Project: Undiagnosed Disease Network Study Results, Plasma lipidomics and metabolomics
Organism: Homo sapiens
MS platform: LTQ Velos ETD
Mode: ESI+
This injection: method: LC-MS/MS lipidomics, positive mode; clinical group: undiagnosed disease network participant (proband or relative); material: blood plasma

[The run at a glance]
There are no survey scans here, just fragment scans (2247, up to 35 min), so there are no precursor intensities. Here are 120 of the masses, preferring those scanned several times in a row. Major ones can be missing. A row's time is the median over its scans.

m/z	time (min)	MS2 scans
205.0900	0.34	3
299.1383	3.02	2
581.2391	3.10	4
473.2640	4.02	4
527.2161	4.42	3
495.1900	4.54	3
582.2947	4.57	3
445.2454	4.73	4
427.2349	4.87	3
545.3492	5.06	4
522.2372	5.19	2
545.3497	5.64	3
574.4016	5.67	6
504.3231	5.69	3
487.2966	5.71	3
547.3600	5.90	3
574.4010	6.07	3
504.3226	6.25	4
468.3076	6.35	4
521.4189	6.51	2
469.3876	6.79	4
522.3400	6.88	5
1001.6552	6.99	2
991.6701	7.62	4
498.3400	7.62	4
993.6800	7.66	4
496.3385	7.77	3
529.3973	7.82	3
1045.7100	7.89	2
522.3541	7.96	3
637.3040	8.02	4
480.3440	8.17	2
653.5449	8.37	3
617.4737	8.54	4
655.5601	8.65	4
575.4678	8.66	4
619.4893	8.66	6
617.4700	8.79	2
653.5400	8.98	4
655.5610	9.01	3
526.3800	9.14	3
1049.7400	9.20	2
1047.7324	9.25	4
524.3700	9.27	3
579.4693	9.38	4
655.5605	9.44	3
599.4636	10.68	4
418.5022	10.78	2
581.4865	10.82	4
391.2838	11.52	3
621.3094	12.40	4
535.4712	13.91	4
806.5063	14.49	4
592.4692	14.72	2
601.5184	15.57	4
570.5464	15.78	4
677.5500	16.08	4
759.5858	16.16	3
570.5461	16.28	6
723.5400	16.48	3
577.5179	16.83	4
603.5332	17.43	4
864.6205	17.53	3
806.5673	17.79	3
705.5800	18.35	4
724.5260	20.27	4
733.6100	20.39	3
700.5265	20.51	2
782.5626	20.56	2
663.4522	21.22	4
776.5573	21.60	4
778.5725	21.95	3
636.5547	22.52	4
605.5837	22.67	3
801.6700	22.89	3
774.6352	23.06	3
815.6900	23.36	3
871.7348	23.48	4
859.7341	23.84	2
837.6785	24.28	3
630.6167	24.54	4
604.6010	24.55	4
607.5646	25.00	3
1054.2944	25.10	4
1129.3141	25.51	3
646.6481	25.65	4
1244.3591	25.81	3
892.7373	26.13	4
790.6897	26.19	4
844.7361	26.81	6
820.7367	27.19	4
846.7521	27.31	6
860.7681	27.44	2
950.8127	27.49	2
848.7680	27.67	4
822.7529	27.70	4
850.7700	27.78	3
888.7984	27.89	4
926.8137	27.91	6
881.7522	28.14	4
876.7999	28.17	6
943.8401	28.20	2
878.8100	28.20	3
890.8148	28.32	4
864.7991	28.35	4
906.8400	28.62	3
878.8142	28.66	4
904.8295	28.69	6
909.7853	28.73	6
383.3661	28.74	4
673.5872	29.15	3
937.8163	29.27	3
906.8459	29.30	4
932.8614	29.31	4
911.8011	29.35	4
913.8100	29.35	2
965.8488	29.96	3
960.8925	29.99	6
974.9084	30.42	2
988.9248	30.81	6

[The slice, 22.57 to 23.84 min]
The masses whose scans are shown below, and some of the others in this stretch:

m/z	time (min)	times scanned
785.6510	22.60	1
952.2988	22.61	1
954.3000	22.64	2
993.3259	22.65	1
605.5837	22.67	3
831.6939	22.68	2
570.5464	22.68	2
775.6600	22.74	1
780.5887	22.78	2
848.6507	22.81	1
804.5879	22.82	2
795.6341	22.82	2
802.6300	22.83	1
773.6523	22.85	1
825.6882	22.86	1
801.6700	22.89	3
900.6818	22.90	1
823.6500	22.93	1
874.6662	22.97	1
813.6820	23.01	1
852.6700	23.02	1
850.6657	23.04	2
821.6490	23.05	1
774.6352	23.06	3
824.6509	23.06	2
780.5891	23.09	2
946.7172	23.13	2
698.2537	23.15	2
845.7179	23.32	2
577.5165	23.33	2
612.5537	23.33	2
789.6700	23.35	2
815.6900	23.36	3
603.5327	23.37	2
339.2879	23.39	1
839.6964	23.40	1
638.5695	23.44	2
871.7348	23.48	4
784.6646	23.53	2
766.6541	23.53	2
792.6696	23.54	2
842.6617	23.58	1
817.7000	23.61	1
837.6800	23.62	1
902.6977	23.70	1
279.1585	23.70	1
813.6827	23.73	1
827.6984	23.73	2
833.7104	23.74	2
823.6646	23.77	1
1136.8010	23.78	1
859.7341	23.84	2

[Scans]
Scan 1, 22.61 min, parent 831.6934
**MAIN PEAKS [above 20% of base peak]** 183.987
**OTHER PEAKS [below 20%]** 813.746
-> Tentative composition C47H96N2O7P+. A better scan would help confirm this.

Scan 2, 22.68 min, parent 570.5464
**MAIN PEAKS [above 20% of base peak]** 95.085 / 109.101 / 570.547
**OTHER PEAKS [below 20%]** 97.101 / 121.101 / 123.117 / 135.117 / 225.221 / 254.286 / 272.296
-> Tentative formulas, best first: C35H72NO4+ 0.35. Fragments with one fitting formula: 135.117 C10H15+, 123.117 C9H15+, 121.101 C9H13+, 109.101 C8H13+, 97.101 C7H13+, 95.085 C7H11+.

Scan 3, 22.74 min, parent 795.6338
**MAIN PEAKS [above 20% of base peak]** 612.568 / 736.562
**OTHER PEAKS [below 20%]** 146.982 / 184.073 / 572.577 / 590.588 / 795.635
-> Likely formula C44H89N2O6P ([M+Na]+, ion C44H89N2NaO6P+). Estimated probability 0.76. Class: Sphingolipids.
Peaks:
- 146.982: C2H5NaO4P+
- 736.562: C41H80NNaO6P+
- 795.635: C44H89N2NaO6P+ (precursor)

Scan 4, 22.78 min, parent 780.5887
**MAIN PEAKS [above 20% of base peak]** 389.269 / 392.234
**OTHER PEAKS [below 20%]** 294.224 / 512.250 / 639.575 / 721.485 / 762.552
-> A weak lead: PE 40:3, C45H84NO8P, [M+H-H2O]+. Estimated probability 0.59.
Peaks:
- 389.269: C24H37O4+
- 392.234: C22H35NO3P+
- 762.552: C45H79O7P+•

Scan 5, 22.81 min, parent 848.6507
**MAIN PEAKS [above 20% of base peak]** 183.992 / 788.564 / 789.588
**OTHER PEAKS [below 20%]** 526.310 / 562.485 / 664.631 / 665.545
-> Tentative composition C50H91NO7P+. A better scan would help confirm this. Estimated probability 0.78.
Peaks:
- 183.992: C7H5O4P+•

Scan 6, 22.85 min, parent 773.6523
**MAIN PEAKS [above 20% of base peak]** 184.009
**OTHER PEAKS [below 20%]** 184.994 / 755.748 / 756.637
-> Comes out with scan 3, and the two masses fit one molecule, C44H89N2O6P, as [M+Na]+ there and [M+H]+ here. So this ion is probably C44H90N2O6P+.

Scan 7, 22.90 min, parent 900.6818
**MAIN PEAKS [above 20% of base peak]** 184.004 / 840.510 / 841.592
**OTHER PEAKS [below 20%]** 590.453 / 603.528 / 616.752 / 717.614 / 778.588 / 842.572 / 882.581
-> Tentative composition C54H95NO7P+. A better scan would help confirm this.

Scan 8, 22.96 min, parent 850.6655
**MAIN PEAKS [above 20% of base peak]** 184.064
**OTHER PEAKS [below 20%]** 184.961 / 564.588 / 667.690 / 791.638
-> A weak lead: PC 42:3, C50H94NO8P, [M+H-H2O]+. A better scan would help confirm this. Estimated probability 0.66.

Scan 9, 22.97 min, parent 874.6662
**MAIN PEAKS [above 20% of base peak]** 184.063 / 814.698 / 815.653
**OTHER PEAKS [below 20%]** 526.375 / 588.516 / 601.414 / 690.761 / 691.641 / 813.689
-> Tentative composition C52H93NO7P+. A better scan would help confirm this.

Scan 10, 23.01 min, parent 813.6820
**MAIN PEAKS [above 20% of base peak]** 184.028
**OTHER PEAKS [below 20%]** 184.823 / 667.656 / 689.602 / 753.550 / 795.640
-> Likely formula C47H93N2O6P ([M+H]+, ion C47H94N2O6P+). A better scan would help confirm this. Estimated probability 0.76.
Peaks:
- 184.028: C8H9O3P+•
- 689.602: C44H82O3P+

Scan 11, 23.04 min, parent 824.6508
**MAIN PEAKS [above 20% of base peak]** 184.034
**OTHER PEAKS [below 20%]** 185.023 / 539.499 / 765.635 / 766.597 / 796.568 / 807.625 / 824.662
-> Tentative composition C48H91NO7P+. Some main peaks are unassigned, so the spectrum may be mixed.

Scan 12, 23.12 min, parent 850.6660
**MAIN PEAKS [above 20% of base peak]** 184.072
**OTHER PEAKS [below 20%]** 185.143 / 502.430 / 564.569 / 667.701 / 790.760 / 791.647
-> [M+H]+ of PC O-42:5, C50H92NO7P (rule-based lipid annotation).

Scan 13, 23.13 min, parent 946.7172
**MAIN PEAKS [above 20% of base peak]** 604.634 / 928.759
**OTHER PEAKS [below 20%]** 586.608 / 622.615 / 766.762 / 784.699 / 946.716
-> Ion formula C52H100NO13+; adduct and structure open. A better scan would help confirm this. Some main peaks are unassigned, so the spectrum may be mixed.

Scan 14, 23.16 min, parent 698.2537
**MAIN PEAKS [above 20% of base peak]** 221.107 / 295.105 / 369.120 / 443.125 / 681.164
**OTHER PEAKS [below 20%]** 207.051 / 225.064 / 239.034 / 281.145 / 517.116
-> Likely siloxane background ion. A better scan would help confirm this. Estimated probability 0.93.

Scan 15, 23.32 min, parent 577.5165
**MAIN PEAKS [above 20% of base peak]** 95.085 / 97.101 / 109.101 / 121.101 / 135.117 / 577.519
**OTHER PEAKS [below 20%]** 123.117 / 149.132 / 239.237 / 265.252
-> Ion formula C37H69O4+; adduct and structure open. Estimated probability 1.00. Class: Glycerolipids.
Peaks:
- 95.085: C7H11+
- 97.101: C7H13+
- 109.101: C8H13+
- 121.101: C9H13+
- 123.117: C9H15+
- 135.117: C10H15+
- 149.132: C11H17+
- 239.237: C16H31O+
- 265.252: C18H33O+
- 577.519: C37H69O4+ (precursor)

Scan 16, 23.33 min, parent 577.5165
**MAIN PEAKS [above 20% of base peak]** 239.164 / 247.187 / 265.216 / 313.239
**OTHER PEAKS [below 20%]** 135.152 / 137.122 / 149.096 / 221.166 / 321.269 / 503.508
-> Likely formula C37H70O5 ([M+H-H2O]+, ion C37H69O4+). Estimated probability 0.88. Class: Glycerolipids. A better scan would help confirm this.
Peaks:
- 149.096: C10H13O+
- 239.164: C14H23O3+
- 265.216: C17H29O2+

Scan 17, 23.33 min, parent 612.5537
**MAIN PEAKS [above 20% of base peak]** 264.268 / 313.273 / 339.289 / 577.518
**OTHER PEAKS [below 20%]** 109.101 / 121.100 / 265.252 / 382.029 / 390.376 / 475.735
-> Ion formula C37H74NO5+; adduct and structure open. Estimated probability 1.00. Class: Glycerolipids.
Peaks:
- 109.101: C8H13+
- 121.100: C9H13+
- 264.268: C18H34N+
- 265.252: C18H33O+
- 313.273: C19H37O3+
- 339.289: C21H39O3+
- 577.518: C37H69O4+

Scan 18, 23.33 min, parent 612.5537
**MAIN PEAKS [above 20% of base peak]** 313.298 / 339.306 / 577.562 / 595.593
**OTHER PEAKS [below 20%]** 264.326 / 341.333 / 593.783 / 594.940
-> Tentative composition C37H74NO5+. Some main peaks are unassigned, so the spectrum may be mixed.

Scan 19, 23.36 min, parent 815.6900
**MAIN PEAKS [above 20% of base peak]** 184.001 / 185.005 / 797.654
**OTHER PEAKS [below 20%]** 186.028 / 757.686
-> Tentative composition C47H94N2O6P+. The selected precursor is its M+2 isotope peak.

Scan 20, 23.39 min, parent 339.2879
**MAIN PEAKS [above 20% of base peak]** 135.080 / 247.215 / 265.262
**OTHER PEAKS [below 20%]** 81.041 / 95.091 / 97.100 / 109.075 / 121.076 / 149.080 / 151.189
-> Ion formula C21H39O3+; adduct and structure open. A better scan would help confirm this. Some main peaks are unassigned, so the spectrum may be mixed.

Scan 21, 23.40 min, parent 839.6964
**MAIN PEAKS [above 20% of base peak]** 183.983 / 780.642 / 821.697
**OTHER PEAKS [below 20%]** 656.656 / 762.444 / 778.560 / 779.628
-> Tentative composition C49H96N2O6P+. A better scan would help confirm this. Some main peaks are unassigned, so the spectrum may be mixed.

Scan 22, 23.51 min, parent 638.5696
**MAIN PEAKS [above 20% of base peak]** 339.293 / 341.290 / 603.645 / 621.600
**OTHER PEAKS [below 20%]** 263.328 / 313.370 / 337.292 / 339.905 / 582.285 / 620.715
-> Tentative composition C39H76NO5+. Some main peaks are unassigned, so the spectrum may be mixed.

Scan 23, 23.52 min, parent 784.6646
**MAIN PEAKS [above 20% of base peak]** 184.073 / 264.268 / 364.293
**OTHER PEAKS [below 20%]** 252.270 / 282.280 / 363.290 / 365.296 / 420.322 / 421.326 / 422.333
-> [M+H]+ of HexCer 18:1;O2/22:0, C46H89NO8 (rule-based lipid annotation).
Peaks:
- 264.268: C18H34N+
- 282.280: C18H36NO+
- 363.290: C23H39O3+

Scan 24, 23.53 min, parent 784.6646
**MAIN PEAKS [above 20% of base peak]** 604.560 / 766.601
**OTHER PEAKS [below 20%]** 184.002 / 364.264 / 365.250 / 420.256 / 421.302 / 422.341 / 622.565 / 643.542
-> Ion formula C46H90NO8+; adduct and structure open. A better scan would help confirm this. Some main peaks are unassigned, so the spectrum may be mixed.

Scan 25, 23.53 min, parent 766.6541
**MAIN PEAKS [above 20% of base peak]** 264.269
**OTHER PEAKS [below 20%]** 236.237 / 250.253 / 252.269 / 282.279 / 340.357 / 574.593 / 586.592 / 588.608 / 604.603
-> Likely formula C46H89NO8 ([M+H-H2O]+, ion C46H88NO7+). Estimated probability 0.99. Class: Sphingolipids.
Peaks:
- 252.269: C17H34N+
- 264.269: C18H34N+
- 282.279: C18H36NO+
- 588.608: C40H78NO+

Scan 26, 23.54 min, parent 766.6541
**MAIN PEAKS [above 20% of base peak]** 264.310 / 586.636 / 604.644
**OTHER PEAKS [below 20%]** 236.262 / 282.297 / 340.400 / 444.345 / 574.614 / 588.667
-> Ion formula C46H88NO7+; adduct and structure open. A better scan would help confirm this.

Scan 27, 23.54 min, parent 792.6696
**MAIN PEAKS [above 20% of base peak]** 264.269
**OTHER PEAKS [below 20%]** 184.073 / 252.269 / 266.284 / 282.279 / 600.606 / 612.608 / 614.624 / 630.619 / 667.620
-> Likely the lipid HexCer 42:2;O2 (C48H91NO8, [M+H-H2O]+). Estimated probability 0.82.
Peaks:
- 252.269: C17H34N+
- 264.269: C18H34N+
- 282.279: C18H36NO+
- 614.624: C42H80NO+

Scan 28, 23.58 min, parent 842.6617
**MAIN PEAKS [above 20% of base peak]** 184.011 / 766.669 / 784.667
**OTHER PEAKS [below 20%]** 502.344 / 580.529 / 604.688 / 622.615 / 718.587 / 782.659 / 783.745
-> Tentative composition C48H93NO8P+. A better scan would help confirm this. Some main peaks are unassigned, so the spectrum may be mixed.

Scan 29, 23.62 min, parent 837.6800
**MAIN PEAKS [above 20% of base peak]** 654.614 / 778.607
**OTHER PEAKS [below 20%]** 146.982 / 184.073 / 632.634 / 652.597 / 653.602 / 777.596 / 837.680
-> Likely the lipid SM 42:1;O2 (C47H95N2O6P, [M+Na]+). Estimated probability 0.87.
Peaks:
- 146.982: C2H5NaO4P+
- 632.634: C42H82NO2+
- 654.614: C42H81NNaO2+
- 778.607: C44H86NNaO6P+
- 837.680: C47H95N2NaO6P+ (precursor)

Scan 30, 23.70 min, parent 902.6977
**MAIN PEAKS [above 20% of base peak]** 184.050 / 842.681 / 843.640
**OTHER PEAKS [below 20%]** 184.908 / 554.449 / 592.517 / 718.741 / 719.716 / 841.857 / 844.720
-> Likely formula C54H96NO7P ([M+H]+, ion C54H97NO7P+). A better scan would help confirm this. Estimated probability 0.75.
Peaks:
- 842.681: C52H93NO5P+

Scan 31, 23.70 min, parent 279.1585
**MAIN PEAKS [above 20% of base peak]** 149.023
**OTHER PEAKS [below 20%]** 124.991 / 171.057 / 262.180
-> Likely formula C16H22O4 ([M+H]+, ion C16H23O4+). Estimated probability 0.77. Class: Benzene and substituted derivatives.
Peaks:
- 149.023: C8H5O3+
Candidates for C16H22O4 [M+H]+, with the chance of each:
- Dibutyl phthalate, CCCCOC(=O)c1ccccc1C(=O)OCCCC, p=27%
- Diisobutyl phthalate, CC(C)COC(=O)c1ccccc1C(=O)OCC(C)C, p=8%
- Octyl hydrogen phthalate, CCCCCCCCOC(=O)c1ccccc1C(=O)O, p=6%
- other, p=59%

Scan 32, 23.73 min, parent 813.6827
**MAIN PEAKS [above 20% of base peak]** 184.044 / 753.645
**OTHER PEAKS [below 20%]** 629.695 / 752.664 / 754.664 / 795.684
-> Likely the lipid SM 42:2;O2 (C47H93N2O6P, [M+H]+). A better scan would help confirm this. Estimated probability 0.75.

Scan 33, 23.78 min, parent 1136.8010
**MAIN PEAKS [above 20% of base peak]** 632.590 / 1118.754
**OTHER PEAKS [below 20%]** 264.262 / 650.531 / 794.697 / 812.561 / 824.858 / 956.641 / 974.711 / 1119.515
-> Tentative composition C60H114NO18+. A better scan would help confirm this. Some main peaks are unassigned, so the spectrum may be mixed.

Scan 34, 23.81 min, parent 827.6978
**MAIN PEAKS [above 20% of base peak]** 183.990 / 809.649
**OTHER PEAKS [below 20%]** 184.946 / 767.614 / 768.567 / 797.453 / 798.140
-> Tentative composition C48H96N2O6P+. A better scan would help confirm this.

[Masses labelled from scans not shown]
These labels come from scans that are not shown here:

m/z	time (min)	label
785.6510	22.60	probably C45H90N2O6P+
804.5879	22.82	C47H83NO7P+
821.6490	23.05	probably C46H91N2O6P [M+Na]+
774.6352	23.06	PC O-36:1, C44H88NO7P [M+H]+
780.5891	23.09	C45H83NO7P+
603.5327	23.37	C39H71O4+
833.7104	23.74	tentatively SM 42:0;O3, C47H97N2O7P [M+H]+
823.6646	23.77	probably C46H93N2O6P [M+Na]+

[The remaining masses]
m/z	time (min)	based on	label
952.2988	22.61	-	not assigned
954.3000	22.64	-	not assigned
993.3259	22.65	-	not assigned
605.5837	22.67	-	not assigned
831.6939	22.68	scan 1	tentatively C47H96N2O7P+
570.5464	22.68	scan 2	not assigned
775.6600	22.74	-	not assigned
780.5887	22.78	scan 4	tentatively PE 40:3, C45H84NO8P [M+H-H2O]+
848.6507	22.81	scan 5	tentatively C50H91NO7P+
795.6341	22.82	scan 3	probably C44H89N2O6P [M+Na]+
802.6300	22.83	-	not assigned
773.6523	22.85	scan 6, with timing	probably [M+H]+ of the molecule that gives 795.6341 (C44H89N2O6P)
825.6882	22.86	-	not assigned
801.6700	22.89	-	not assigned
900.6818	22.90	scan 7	tentatively C54H95NO7P+
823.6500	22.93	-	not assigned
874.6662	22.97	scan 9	tentatively C52H93NO7P+
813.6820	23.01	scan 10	probably C47H93N2O6P [M+H]+
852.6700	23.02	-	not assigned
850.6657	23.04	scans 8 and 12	PC O-42:5, C50H92NO7P [M+H]+
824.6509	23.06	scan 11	tentatively C48H91NO7P+ (the spectrum may be mixed)
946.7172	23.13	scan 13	probably C52H100NO13+ (the spectrum may be mixed)
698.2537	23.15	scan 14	probably a siloxane background ion
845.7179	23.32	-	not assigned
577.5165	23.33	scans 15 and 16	probably C37H70O5 [M+H-H2O]+
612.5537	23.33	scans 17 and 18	C37H74NO5+
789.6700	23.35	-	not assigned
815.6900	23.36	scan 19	perhaps an isotope peak of C47H94N2O6P+
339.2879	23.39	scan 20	probably C21H39O3+ (the spectrum may be mixed)
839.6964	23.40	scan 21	tentatively C49H96N2O6P+ (the spectrum may be mixed)
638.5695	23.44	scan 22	tentatively C39H76NO5+ (the spectrum may be mixed)
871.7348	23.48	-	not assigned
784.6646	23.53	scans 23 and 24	HexCer 18:1;O2/22:0, C46H89NO8 [M+H]+
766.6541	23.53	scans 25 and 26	probably C46H89NO8 [M+H-H2O]+
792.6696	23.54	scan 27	likely HexCer 42:2;O2, C48H91NO8 [M+H-H2O]+
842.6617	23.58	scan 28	tentatively C48H93NO8P+ (the spectrum may be mixed)
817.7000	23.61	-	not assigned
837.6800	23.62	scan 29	likely SM 42:1;O2, C47H95N2O6P [M+Na]+
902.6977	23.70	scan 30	probably C54H96NO7P [M+H]+
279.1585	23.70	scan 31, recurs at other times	probably C16H22O4 [M+H]+ (perhaps background, or a peak's tail)
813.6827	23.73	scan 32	likely SM 42:2;O2, C47H93N2O6P [M+H]+
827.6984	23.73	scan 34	tentatively C48H96N2O6P+
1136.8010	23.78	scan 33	tentatively C60H114NO18+ (the spectrum may be mixed)
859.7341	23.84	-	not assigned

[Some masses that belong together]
- At 22.82 min, 2 masses probably come from one molecule, C44H89N2O6P: 795.6341 [M+Na]+ and 773.6523 [M+H]+.